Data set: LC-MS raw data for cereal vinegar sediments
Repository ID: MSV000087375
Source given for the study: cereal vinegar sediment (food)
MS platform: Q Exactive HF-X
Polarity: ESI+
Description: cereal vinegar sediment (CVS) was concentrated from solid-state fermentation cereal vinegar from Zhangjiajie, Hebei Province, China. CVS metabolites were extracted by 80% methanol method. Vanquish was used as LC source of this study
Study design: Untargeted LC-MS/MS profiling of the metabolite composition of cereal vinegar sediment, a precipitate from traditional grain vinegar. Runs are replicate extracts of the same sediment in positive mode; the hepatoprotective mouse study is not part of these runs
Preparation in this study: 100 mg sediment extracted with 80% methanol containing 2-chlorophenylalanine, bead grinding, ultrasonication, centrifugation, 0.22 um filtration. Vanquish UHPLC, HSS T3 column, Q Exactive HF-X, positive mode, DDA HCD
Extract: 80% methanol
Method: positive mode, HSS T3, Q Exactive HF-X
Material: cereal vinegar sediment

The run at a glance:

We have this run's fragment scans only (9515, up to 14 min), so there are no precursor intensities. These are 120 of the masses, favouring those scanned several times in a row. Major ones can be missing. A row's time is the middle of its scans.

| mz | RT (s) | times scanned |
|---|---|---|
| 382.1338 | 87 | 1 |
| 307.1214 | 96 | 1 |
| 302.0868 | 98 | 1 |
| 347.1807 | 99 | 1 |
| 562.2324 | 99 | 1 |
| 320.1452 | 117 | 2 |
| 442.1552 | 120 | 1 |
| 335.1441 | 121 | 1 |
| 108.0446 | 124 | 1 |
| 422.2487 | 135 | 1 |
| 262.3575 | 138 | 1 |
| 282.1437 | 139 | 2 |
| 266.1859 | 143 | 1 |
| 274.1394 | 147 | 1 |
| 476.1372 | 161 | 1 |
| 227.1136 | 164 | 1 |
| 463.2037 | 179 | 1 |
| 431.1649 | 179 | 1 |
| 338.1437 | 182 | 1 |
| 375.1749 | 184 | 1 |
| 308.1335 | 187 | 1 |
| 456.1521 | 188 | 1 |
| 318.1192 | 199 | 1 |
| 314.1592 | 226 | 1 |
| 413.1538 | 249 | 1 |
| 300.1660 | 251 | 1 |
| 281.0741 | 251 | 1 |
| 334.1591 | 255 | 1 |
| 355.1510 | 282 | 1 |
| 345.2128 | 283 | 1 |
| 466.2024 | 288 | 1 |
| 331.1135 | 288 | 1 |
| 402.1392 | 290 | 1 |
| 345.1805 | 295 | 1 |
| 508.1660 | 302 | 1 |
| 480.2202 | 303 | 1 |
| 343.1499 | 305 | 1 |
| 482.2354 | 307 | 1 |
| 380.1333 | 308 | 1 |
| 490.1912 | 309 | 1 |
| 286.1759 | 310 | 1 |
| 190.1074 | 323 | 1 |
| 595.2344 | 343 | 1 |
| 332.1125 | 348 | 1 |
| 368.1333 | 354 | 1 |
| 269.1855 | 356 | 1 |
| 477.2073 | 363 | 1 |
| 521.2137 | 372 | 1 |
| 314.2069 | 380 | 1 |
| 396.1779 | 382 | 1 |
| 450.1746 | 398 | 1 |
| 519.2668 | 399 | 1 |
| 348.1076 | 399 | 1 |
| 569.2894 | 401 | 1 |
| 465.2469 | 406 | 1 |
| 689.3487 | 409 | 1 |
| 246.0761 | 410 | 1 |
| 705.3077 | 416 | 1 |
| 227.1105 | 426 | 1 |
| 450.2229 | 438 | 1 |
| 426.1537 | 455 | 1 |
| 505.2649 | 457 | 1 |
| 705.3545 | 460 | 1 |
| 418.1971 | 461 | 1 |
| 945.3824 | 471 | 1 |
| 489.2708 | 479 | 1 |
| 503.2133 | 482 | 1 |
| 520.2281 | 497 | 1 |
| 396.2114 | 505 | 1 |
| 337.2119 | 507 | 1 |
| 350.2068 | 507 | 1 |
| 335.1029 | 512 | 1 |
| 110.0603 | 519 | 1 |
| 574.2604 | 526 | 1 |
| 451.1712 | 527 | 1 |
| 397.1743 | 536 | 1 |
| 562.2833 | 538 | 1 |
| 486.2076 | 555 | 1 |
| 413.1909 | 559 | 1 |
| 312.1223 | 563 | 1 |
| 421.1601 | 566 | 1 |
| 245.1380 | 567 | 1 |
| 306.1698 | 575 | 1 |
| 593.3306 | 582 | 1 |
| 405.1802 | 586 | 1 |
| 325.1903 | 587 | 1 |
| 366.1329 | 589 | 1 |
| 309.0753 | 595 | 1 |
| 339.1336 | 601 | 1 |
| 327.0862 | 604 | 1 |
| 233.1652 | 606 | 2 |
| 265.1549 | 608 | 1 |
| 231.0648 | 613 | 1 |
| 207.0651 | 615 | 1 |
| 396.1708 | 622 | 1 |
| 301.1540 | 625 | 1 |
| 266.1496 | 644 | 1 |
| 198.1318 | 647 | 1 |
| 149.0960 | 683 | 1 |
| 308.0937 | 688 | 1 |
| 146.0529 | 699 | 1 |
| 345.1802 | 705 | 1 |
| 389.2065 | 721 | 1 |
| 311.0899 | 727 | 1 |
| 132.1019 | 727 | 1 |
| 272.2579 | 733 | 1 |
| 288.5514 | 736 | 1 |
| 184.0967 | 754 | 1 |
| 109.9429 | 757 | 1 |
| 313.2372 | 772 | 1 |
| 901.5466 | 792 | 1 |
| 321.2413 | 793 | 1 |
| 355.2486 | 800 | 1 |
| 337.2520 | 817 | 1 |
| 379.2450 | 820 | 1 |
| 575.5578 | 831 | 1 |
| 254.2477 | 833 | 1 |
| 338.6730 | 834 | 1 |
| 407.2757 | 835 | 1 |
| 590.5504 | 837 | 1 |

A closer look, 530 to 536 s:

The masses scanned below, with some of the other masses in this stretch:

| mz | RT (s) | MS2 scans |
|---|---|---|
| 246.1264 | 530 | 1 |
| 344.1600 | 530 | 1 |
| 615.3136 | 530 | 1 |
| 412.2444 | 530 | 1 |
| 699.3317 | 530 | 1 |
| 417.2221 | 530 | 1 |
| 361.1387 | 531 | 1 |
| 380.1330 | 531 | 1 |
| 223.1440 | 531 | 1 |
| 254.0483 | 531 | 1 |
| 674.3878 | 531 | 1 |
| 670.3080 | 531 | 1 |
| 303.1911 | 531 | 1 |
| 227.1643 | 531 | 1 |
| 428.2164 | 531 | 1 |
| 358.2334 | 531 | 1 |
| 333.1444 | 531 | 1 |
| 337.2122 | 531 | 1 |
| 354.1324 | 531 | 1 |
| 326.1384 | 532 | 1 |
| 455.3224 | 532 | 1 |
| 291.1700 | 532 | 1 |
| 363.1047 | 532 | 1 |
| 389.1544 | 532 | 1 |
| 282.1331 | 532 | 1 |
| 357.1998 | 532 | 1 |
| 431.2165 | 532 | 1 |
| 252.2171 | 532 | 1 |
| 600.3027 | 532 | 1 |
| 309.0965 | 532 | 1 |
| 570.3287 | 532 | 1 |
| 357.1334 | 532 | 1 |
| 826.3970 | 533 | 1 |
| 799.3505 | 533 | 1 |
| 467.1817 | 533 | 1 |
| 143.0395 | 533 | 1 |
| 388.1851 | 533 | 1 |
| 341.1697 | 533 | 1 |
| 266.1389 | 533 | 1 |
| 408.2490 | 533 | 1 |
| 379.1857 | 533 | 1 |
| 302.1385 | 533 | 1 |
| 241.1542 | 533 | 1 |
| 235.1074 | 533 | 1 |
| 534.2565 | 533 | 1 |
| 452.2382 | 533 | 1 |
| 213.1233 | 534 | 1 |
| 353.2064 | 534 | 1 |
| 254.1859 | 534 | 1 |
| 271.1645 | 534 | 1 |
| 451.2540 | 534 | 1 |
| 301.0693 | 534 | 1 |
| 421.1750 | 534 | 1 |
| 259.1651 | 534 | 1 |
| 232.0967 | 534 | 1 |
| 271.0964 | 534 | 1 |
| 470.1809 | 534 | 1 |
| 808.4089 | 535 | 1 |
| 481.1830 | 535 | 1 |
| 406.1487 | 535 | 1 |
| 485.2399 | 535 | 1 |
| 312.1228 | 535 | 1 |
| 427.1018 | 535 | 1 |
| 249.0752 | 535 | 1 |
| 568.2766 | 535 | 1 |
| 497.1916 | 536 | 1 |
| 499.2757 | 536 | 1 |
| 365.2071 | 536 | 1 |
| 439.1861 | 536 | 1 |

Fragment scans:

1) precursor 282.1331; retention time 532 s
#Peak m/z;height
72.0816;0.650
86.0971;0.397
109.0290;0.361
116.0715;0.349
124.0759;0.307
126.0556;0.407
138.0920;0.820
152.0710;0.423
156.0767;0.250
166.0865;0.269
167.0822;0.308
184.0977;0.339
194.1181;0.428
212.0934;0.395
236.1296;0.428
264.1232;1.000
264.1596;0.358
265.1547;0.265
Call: Tentative composition C14H20NO5+. (p = 0.85).
Fragment ions: 72.0816 = C4H10N+; 86.0971 = C5H12N+; 109.0290 = C6H5O2+; 116.0715 = C5H10NO2+; 124.0759 = C7H10NO+; 126.0556 = C6H8NO2+; 138.0920 = C8H12NO+; 152.0710 = C8H10NO2+; 166.0865 = C9H12NO2+; 184.0977 = C9H14NO3+; 194.1181 = C11H16NO2+; 212.0934 = C10H14NO4+; 236.1296 = C13H18NO3+; 264.1232 = C14H18NO4+

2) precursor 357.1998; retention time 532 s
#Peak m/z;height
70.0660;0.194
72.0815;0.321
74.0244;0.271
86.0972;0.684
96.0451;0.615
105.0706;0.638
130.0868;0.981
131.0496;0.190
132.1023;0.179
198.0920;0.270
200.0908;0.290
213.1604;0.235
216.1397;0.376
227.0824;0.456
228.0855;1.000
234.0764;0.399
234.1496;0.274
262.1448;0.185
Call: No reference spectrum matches. No formula scored well. Low-mass fragments fit 132.1023 C6H14NO2+, 130.0868 C6H12NO2+, 105.0706 C8H9+, 96.0451 C5H6NO+, 86.0972 C5H12N+, 74.0244 C2H4NO2+, 72.0815 C4H10N+, 70.0660 C4H8N+.

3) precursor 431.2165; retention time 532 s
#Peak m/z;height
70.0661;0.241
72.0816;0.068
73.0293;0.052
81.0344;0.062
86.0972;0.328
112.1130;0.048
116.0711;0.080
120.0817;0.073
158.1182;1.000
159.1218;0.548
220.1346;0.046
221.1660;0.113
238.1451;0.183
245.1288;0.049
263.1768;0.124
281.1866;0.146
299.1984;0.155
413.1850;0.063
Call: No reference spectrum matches. No formula scored well. Low-mass fragments fit 158.1182 C8H16NO2+, 120.0817 C8H10N+, 116.0711 C5H10NO2+, 86.0972 C5H12N+, 81.0344 C5H5O+, 73.0293 C3H5O2+, 72.0816 C4H10N+.

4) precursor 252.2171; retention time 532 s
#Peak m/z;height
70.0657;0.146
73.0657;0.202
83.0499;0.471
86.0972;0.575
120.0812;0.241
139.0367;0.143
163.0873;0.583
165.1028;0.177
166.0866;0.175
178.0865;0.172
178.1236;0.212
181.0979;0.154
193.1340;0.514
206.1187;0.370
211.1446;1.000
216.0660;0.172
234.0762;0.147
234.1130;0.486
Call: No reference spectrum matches. No formula scored well.

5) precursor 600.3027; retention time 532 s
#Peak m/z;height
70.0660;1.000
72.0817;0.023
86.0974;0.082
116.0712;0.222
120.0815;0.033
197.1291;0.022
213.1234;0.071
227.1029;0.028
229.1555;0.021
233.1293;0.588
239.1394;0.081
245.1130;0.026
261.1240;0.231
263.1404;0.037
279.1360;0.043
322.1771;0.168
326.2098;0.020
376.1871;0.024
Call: Ion formula C30H42N5O8+; adduct and structure open. (p = 0.98). Likely class: Polypeptides.
Fragment ions: 70.0660 = C4H8N+; 86.0974 = C5H12N+; 116.0712 = C5H10NO2+; 233.1293 = C13H17N2O2+; 239.1394 = C12H19N2O3+; 261.1240 = C14H17N2O3+; 279.1360 = C14H19N2O4+; 322.1771 = C16H24N3O4+

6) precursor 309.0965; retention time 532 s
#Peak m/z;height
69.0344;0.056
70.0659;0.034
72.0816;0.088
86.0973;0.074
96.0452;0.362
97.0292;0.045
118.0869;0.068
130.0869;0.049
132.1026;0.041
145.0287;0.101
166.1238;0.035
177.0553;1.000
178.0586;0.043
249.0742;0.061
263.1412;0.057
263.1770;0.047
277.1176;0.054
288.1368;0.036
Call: Tentative composition C15H17O7+. The call may need more than this one scan. (p = 0.64).
Fragment ions: 69.0344 = C4H5O+; 97.0292 = C5H5O2+; 145.0287 = C9H5O2+; 177.0553 = C10H9O3+

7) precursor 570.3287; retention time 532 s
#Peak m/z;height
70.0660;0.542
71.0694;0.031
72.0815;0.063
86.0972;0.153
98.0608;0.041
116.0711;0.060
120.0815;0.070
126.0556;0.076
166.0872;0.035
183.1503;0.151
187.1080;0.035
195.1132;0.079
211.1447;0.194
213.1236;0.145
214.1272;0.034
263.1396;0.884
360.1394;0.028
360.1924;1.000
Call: C30H44N5O6+; most likely C30H43N5O6 as [M+H]+. No structure assigned. (p = 1.00). Likely class: Polypeptides.
Fragment ions: 70.0660 = C4H8N+; 72.0815 = C4H10N+; 86.0972 = C5H12N+; 98.0608 = C5H8NO+; 116.0711 = C5H10NO2+; 120.0815 = C8H10N+; 126.0556 = C6H8NO2+; 183.1503 = C10H19N2O+; 195.1132 = C10H15N2O2+; 211.1447 = C11H19N2O2+; 213.1236 = C10H17N2O3+; 263.1396 = C14H19N2O3+; 360.1924 = C19H26N3O4+

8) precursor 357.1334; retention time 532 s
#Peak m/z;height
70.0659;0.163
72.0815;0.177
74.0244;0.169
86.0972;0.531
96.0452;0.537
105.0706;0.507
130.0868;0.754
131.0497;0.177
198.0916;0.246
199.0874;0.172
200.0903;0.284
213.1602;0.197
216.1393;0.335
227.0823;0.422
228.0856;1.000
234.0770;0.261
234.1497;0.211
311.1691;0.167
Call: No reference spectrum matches. No formula scored well. Low-mass fragments fit 130.0868 C6H12NO2+, 105.0706 C8H9+, 96.0452 C5H6NO+, 86.0972 C5H12N+, 74.0244 C2H4NO2+, 72.0815 C4H10N+, 70.0659 C4H8N+.

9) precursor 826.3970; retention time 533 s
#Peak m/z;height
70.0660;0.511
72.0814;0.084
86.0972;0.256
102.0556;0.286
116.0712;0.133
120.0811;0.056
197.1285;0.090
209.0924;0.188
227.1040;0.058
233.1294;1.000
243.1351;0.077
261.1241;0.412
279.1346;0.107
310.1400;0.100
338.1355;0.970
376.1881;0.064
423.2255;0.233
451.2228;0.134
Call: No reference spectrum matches. No formula scored well. Low-mass fragments fit 120.0811 C8H10N+, 116.0712 C5H10NO2+, 102.0556 C4H8NO2+, 86.0972 C5H12N+, 72.0814 C4H10N+, 70.0660 C4H8N+.

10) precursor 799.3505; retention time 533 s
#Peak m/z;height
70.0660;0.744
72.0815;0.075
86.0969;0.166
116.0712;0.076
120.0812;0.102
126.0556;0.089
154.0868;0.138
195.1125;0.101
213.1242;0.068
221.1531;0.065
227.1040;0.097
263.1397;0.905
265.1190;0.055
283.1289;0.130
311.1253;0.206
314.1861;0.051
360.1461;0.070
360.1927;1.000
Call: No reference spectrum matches. No formula scored well. Low-mass fragments fit 154.0868 C8H12NO2+, 126.0556 C6H8NO2+, 120.0812 C8H10N+, 116.0712 C5H10NO2+, 86.0969 C5H12N+, 72.0815 C4H10N+, 70.0660 C4H8N+.

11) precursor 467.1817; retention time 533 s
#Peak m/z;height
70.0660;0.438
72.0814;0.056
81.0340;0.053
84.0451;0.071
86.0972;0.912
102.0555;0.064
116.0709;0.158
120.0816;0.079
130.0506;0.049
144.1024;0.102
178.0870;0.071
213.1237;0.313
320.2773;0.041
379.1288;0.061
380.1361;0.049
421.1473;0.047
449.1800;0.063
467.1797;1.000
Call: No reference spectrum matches. Candidate ion formulas, none certain: C25H27N2O7+ 0.23. Low-mass fragments fit 144.1024 C7H14NO2+, 130.0506 C5H8NO3+, 120.0816 C8H10N+, 116.0709 C5H10NO2+, 102.0555 C4H8NO2+, 86.0972 C5H12N+, 84.0451 C4H6NO+, 81.0340 C5H5O+, 72.0814 C4H10N+, 70.0660 C4H8N+.

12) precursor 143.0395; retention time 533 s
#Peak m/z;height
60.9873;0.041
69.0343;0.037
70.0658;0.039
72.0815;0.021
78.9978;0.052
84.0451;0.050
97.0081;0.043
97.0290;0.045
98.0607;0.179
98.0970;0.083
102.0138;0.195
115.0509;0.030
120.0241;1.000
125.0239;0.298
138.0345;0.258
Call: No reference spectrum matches. No formula scored well. Low-mass fragments fit 98.0607 C5H8NO+.

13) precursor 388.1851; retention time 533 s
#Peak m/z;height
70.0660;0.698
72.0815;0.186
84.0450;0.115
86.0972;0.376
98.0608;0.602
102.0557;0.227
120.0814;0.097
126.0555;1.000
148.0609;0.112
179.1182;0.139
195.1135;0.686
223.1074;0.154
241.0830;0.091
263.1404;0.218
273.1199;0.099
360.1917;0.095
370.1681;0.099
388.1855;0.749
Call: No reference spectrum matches. No formula scored well. Low-mass fragments fit 126.0555 C6H8NO2+, 120.0814 C8H10N+, 102.0557 C4H8NO2+, 98.0608 C5H8NO+, 86.0972 C5H12N+, 84.0450 C4H6NO+, 72.0815 C4H10N+, 70.0660 C4H8N+.

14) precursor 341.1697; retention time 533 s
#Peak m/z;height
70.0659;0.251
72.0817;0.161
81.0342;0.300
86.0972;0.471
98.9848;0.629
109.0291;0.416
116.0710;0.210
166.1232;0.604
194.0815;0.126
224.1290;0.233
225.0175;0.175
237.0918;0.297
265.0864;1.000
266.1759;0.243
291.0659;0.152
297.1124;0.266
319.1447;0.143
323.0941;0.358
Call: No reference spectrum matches. No formula scored well. Low-mass fragments fit 166.1232 C10H16NO+, 116.0710 C5H10NO2+, 109.0291 C6H5O2+, 86.0972 C5H12N+, 81.0342 C5H5O+, 70.0659 C4H8N+.

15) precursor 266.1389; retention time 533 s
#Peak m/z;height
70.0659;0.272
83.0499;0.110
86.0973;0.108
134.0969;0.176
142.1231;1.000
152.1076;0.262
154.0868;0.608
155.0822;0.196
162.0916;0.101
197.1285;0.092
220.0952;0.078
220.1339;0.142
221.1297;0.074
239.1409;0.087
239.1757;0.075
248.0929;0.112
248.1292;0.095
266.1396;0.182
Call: Tentative composition C14H20NO4+. (p = 0.90).
Fragment ions: 70.0659 = C4H8N+; 83.0499 = C5H7O+; 86.0973 = C5H12N+; 134.0969 = C9H12N+; 142.1231 = C8H16NO+; 152.1076 = C9H14NO+; 154.0868 = C8H12NO2+; 162.0916 = C10H12NO+; 220.1339 = C13H18NO2+; 248.1292 = C14H18NO3+; 266.1396 = precursor

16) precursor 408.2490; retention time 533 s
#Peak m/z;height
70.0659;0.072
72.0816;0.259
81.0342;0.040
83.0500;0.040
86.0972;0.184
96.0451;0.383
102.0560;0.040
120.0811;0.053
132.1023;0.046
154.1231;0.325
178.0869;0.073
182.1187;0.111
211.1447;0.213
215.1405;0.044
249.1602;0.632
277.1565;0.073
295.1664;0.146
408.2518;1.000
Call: C21H34N3O5+; most likely C21H33N3O5 as [M+H]+. No structure assigned. (p = 0.82).
Fragment ions: 70.0659 = C4H8N+; 72.0816 = C4H10N+; 81.0342 = C5H5O+; 83.0500 = C5H7O+; 86.0972 = C5H12N+; 96.0451 = C5H6NO+; 102.0560 = C4H8NO2+; 120.0811 = C8H10N+; 132.1023 = C6H14NO2+; 154.1231 = C9H16NO+; 178.0869 = C10H12NO2+; 182.1187 = C10H16NO2+; 211.1447 = C11H19N2O2+; 215.1405 = C10H19N2O3+; 249.1602 = C14H21N2O2+; 277.1565 = C15H21N2O3+; 295.1664 = C15H23N2O4+; 408.2518 = precursor

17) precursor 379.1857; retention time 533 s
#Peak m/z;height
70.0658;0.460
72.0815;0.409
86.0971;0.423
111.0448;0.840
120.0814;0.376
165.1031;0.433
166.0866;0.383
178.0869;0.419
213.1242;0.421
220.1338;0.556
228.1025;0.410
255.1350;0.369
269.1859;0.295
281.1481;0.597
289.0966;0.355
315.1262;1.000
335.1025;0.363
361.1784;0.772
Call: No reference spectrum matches. No formula scored well. Low-mass fragments fit 165.1031 C9H13N2O+, 120.0814 C8H10N+, 111.0448 C6H7O2+, 86.0971 C5H12N+, 72.0815 C4H10N+, 70.0658 C4H8N+.

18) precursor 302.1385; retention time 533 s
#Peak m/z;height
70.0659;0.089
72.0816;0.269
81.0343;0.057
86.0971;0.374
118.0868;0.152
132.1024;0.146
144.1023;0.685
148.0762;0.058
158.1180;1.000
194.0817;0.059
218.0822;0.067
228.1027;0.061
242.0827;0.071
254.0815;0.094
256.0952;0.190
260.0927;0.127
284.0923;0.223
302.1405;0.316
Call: Tentative composition C17H20NO4+. (p = 0.81).
Fragment ions: 70.0659 = C4H8N+; 72.0816 = C4H10N+; 81.0343 = C5H5O+; 86.0971 = C5H12N+; 118.0868 = C5H12NO2+; 132.1024 = C6H14NO2+; 144.1023 = C7H14NO2+; 148.0762 = C9H10NO+; 194.0817 = C10H12NO3+; 218.0822 = C12H12NO3+; 228.1027 = C14H14NO2+; 242.0827 = C14H12NO3+; 254.0815 = C15H12NO3+; 260.0927 = C14H14NO4+; 302.1405 = precursor

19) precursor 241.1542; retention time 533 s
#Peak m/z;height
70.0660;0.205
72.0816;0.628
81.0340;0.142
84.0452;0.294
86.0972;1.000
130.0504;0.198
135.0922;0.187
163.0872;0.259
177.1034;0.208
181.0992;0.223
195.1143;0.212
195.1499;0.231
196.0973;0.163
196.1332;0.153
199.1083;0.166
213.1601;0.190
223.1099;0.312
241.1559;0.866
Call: Tentative composition C12H21N2O3+. (p = 0.89).
Fragment ions: 70.0660 = C4H8N+; 72.0816 = C4H10N+; 81.0340 = C5H5O+; 84.0452 = C4H6NO+; 86.0972 = C5H12N+; 130.0504 = C5H8NO3+; 135.0922 = C8H11N2+; 163.0872 = C9H11N2O+; 177.1034 = C10H13N2O+; 195.1143 = C10H15N2O2+; 195.1499 = C11H19N2O+; 196.0973 = C10H14NO3+; 196.1332 = C11H18NO2+; 199.1083 = C9H15N2O3+; 213.1601 = C11H21N2O2+; 241.1559 = precursor

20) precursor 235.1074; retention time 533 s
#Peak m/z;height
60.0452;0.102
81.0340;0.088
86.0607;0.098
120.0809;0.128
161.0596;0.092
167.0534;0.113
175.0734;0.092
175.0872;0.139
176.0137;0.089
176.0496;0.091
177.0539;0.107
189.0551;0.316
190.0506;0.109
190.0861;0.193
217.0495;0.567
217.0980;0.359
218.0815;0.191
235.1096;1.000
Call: Tentative composition C12H15N2O3+. (p = 0.84).
Fragment ions: 60.0452 = C2H6NO+; 81.0340 = C5H5O+; 86.0607 = C4H8NO+; 120.0809 = C8H10N+; 161.0596 = C10H9O2+; 175.0872 = C10H11N2O+; 189.0551 = C11H9O3+; 190.0506 = C10H8NO3+; 217.0980 = C12H13N2O2+; 218.0815 = C12H12NO3+; 235.1096 = precursor

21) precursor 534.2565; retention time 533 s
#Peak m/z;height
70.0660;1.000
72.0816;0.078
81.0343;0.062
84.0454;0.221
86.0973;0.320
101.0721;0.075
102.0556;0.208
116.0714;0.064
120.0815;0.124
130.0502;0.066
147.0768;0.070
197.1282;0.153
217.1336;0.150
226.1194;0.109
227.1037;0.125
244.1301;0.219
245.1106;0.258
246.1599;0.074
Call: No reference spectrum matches. No formula scored well. Low-mass fragments fit 147.0768 C5H11N2O3+, 130.0502 C5H8NO3+, 120.0815 C8H10N+, 116.0714 C5H10NO2+, 102.0556 C4H8NO2+, 86.0973 C5H12N+, 84.0454 C4H6NO+, 81.0343 C5H5O+, 72.0816 C4H10N+, 70.0660 C4H8N+.

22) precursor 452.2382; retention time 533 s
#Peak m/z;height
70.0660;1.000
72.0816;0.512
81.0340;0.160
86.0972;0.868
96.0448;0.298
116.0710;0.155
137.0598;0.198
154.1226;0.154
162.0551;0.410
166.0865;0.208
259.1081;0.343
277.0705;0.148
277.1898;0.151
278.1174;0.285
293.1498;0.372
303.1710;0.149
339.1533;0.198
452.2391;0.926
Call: Tentative composition C22H34N3O7+. This ion alone may not settle the call. (p = 0.88).
Fragment ions: 70.0660 = C4H8N+; 72.0816 = C4H10N+; 81.0340 = C5H5O+; 86.0972 = C5H12N+; 96.0448 = C5H6NO+; 116.0710 = C5H10NO2+; 137.0598 = C8H9O2+; 154.1226 = C9H16NO+; 162.0551 = C9H8NO2+; 166.0865 = C9H12NO2+; 259.1081 = C14H15N2O3+; 277.0705 = C12H11N3O5+•; 293.1498 = C15H21N2O4+; 303.1710 = C17H23N2O3+; 452.2391 = precursor

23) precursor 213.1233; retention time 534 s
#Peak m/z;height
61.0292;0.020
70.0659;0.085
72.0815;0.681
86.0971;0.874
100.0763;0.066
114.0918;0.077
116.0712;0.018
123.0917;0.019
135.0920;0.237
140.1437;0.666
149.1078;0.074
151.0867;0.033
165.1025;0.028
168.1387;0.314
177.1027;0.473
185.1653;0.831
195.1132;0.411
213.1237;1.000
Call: C10H17N2O3+; most likely C10H16N2O3 as [M+H]+. No structure assigned. (p = 0.84).
Fragment ions: 70.0659 = C4H8N+; 72.0815 = C4H10N+; 86.0971 = C5H12N+; 100.0763 = C5H10NO+; 114.0918 = C6H12NO+; 135.0920 = C8H11N2+; 149.1078 = C9H13N2+; 177.1027 = C10H13N2O+; 195.1132 = C10H15N2O2+; 213.1237 = precursor

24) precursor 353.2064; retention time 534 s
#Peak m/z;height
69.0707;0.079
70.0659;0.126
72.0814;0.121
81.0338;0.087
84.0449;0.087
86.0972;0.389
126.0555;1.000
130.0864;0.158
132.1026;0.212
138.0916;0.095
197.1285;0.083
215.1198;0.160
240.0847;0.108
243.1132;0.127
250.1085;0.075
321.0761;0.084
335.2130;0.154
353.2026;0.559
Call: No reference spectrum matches. Candidate ion formulas, none certain: C18H29N2O5+ 0.85. The first would be C18H28N2O5 as [M+H]+. Assuming C18H29N2O5+: peaks explained: 250.1085 C13H16NO4+, 197.1285 C10H17N2O2+, 138.0916 C8H12NO+, 132.1026 C6H14NO2+, 130.0864 C6H12NO2+, 126.0555 C6H8NO2+, 86.0972 C5H12N+, 84.0449 C4H6NO+, 81.0338 C5H5O+, 72.0814 C4H10N+, 70.0659 C4H8N+, 69.0707 C5H9+.

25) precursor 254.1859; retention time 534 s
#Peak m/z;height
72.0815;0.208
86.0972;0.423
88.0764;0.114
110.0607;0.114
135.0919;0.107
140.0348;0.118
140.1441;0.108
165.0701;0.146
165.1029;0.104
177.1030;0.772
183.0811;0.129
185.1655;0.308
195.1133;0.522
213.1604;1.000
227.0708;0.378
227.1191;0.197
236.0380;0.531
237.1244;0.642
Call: Tentative composition C13H24N3O2+. (p = 0.55).
Fragment ions: 72.0815 = C4H10N+; 86.0972 = C5H12N+; 88.0764 = C4H10NO+; 110.0607 = C6H8NO+; 135.0919 = C8H11N2+; 140.1441 = C9H18N+; 165.1029 = C9H13N2O+; 177.1030 = C10H13N2O+; 185.1655 = C10H21N2O+; 195.1133 = C10H15N2O2+; 213.1604 = C11H21N2O2+

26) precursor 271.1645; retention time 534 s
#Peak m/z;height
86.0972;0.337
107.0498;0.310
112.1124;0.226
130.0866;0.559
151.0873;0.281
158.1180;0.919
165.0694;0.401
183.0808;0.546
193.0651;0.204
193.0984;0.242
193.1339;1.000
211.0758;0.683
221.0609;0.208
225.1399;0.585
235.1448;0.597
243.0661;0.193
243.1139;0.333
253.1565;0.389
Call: Tentative composition C13H23N2O4+. A better scan would help confirm this. (p = 0.71).
Fragment ions: 86.0972 = C5H12N+; 107.0498 = C7H7O+; 112.1124 = C7H14N+; 130.0866 = C6H12NO2+; 151.0873 = C8H11N2O+; 158.1180 = C8H16NO2+; 193.0984 = C10H13N2O2+; 193.1339 = C11H17N2O+; 235.1448 = C13H19N2O2+; 253.1565 = C13H21N2O3+

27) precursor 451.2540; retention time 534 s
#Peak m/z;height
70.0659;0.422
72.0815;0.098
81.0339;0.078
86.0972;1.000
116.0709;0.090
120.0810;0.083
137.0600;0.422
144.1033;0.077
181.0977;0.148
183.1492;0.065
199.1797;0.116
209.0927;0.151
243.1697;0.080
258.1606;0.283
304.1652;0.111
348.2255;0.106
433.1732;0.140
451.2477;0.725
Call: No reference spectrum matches. No formula scored well. Low-mass fragments fit 120.0810 C8H10N+, 116.0709 C5H10NO2+, 86.0972 C5H12N+, 81.0339 C5H5O+, 72.0815 C4H10N+, 70.0659 C4H8N+.

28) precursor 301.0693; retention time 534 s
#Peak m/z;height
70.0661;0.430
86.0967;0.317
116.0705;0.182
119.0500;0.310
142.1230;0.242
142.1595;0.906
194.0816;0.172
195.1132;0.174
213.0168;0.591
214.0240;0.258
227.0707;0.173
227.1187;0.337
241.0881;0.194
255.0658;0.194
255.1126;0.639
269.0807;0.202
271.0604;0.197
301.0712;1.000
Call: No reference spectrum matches. No formula scored well. Mass differences fit CH2O to 271.0604, CH2O2 to 255.0658, C2H2O3 to 227.0707. Low-mass fragments fit 116.0705 C5H10NO2+, 86.0967 C5H12N+.

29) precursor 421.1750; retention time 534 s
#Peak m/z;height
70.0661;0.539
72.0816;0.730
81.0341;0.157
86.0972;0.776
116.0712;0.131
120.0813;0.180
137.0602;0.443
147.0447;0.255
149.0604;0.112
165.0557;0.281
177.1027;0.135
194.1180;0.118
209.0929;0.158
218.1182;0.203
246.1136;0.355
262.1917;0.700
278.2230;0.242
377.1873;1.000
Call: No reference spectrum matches. Candidate ion formulas, none certain: C16H29N4O7S+ 0.14. Mass differences fit CO2 to 377.1873. Low-mass fragments fit 120.0813 C8H10N+, 116.0712 C5H10NO2+, 86.0972 C5H12N+, 81.0341 C5H5O+, 72.0816 C4H10N+.

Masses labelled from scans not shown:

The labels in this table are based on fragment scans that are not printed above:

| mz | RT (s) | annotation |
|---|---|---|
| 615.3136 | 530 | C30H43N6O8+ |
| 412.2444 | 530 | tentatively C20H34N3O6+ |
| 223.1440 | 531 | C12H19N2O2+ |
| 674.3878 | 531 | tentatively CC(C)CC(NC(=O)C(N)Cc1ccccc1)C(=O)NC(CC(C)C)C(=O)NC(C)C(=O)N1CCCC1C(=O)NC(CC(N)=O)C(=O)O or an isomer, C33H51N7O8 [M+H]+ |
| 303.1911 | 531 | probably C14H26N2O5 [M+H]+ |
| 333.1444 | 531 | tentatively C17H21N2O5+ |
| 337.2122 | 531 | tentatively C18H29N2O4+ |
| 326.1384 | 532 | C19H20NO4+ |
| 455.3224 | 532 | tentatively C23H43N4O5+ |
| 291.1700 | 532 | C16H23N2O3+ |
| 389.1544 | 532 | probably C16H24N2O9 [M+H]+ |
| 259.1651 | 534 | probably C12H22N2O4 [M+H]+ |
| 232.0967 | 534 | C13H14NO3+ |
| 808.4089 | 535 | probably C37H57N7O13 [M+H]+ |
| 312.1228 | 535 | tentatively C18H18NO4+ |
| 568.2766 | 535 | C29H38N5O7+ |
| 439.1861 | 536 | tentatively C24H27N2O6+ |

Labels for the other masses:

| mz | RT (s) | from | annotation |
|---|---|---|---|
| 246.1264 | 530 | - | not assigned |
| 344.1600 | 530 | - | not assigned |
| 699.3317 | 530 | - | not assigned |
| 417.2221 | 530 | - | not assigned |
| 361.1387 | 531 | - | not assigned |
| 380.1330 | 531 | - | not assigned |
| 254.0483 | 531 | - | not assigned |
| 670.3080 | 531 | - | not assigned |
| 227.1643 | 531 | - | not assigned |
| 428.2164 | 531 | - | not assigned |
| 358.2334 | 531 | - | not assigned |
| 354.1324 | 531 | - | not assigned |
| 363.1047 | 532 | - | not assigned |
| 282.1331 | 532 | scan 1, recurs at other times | tentatively C14H20NO5+ (perhaps background, or a peak's tail) |
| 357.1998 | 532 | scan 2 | not assigned |
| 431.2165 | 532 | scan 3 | not assigned |
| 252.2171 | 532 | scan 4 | not assigned |
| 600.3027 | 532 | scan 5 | C30H42N5O8+ |
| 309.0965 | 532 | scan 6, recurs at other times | tentatively C15H17O7+ (perhaps background, or a peak's tail) |
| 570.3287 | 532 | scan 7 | probably C30H43N5O6 [M+H]+ |
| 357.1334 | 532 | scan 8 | not assigned |
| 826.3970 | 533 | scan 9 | not assigned |
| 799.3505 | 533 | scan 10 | not assigned |
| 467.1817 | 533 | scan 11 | not assigned |
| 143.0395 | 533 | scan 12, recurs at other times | not assigned (perhaps background, or a peak's tail) |
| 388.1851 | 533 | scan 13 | not assigned |
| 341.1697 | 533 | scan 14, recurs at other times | not assigned (perhaps background, or a peak's tail) |
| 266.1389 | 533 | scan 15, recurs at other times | tentatively C14H20NO4+ (perhaps background, or a peak's tail) |
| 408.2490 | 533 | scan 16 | probably C21H33N3O5 [M+H]+ |
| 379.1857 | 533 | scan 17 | not assigned |
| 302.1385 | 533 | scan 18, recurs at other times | tentatively C17H20NO4+ (perhaps background, or a peak's tail) |
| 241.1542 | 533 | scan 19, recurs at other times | tentatively C12H21N2O3+ (perhaps background, or a peak's tail) |
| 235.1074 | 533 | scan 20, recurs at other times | tentatively C12H15N2O3+ (perhaps background, or a peak's tail) |
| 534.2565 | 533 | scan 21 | not assigned |
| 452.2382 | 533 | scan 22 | tentatively C22H34N3O7+ |
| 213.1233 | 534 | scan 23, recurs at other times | probably C10H16N2O3 [M+H]+ (perhaps background, or a peak's tail) |
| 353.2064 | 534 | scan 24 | not assigned |
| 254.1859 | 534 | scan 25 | tentatively C13H24N3O2+ |
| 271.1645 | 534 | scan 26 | tentatively C13H23N2O4+ |
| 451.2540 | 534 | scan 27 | not assigned |
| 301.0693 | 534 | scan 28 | not assigned |
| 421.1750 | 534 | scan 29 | not assigned |
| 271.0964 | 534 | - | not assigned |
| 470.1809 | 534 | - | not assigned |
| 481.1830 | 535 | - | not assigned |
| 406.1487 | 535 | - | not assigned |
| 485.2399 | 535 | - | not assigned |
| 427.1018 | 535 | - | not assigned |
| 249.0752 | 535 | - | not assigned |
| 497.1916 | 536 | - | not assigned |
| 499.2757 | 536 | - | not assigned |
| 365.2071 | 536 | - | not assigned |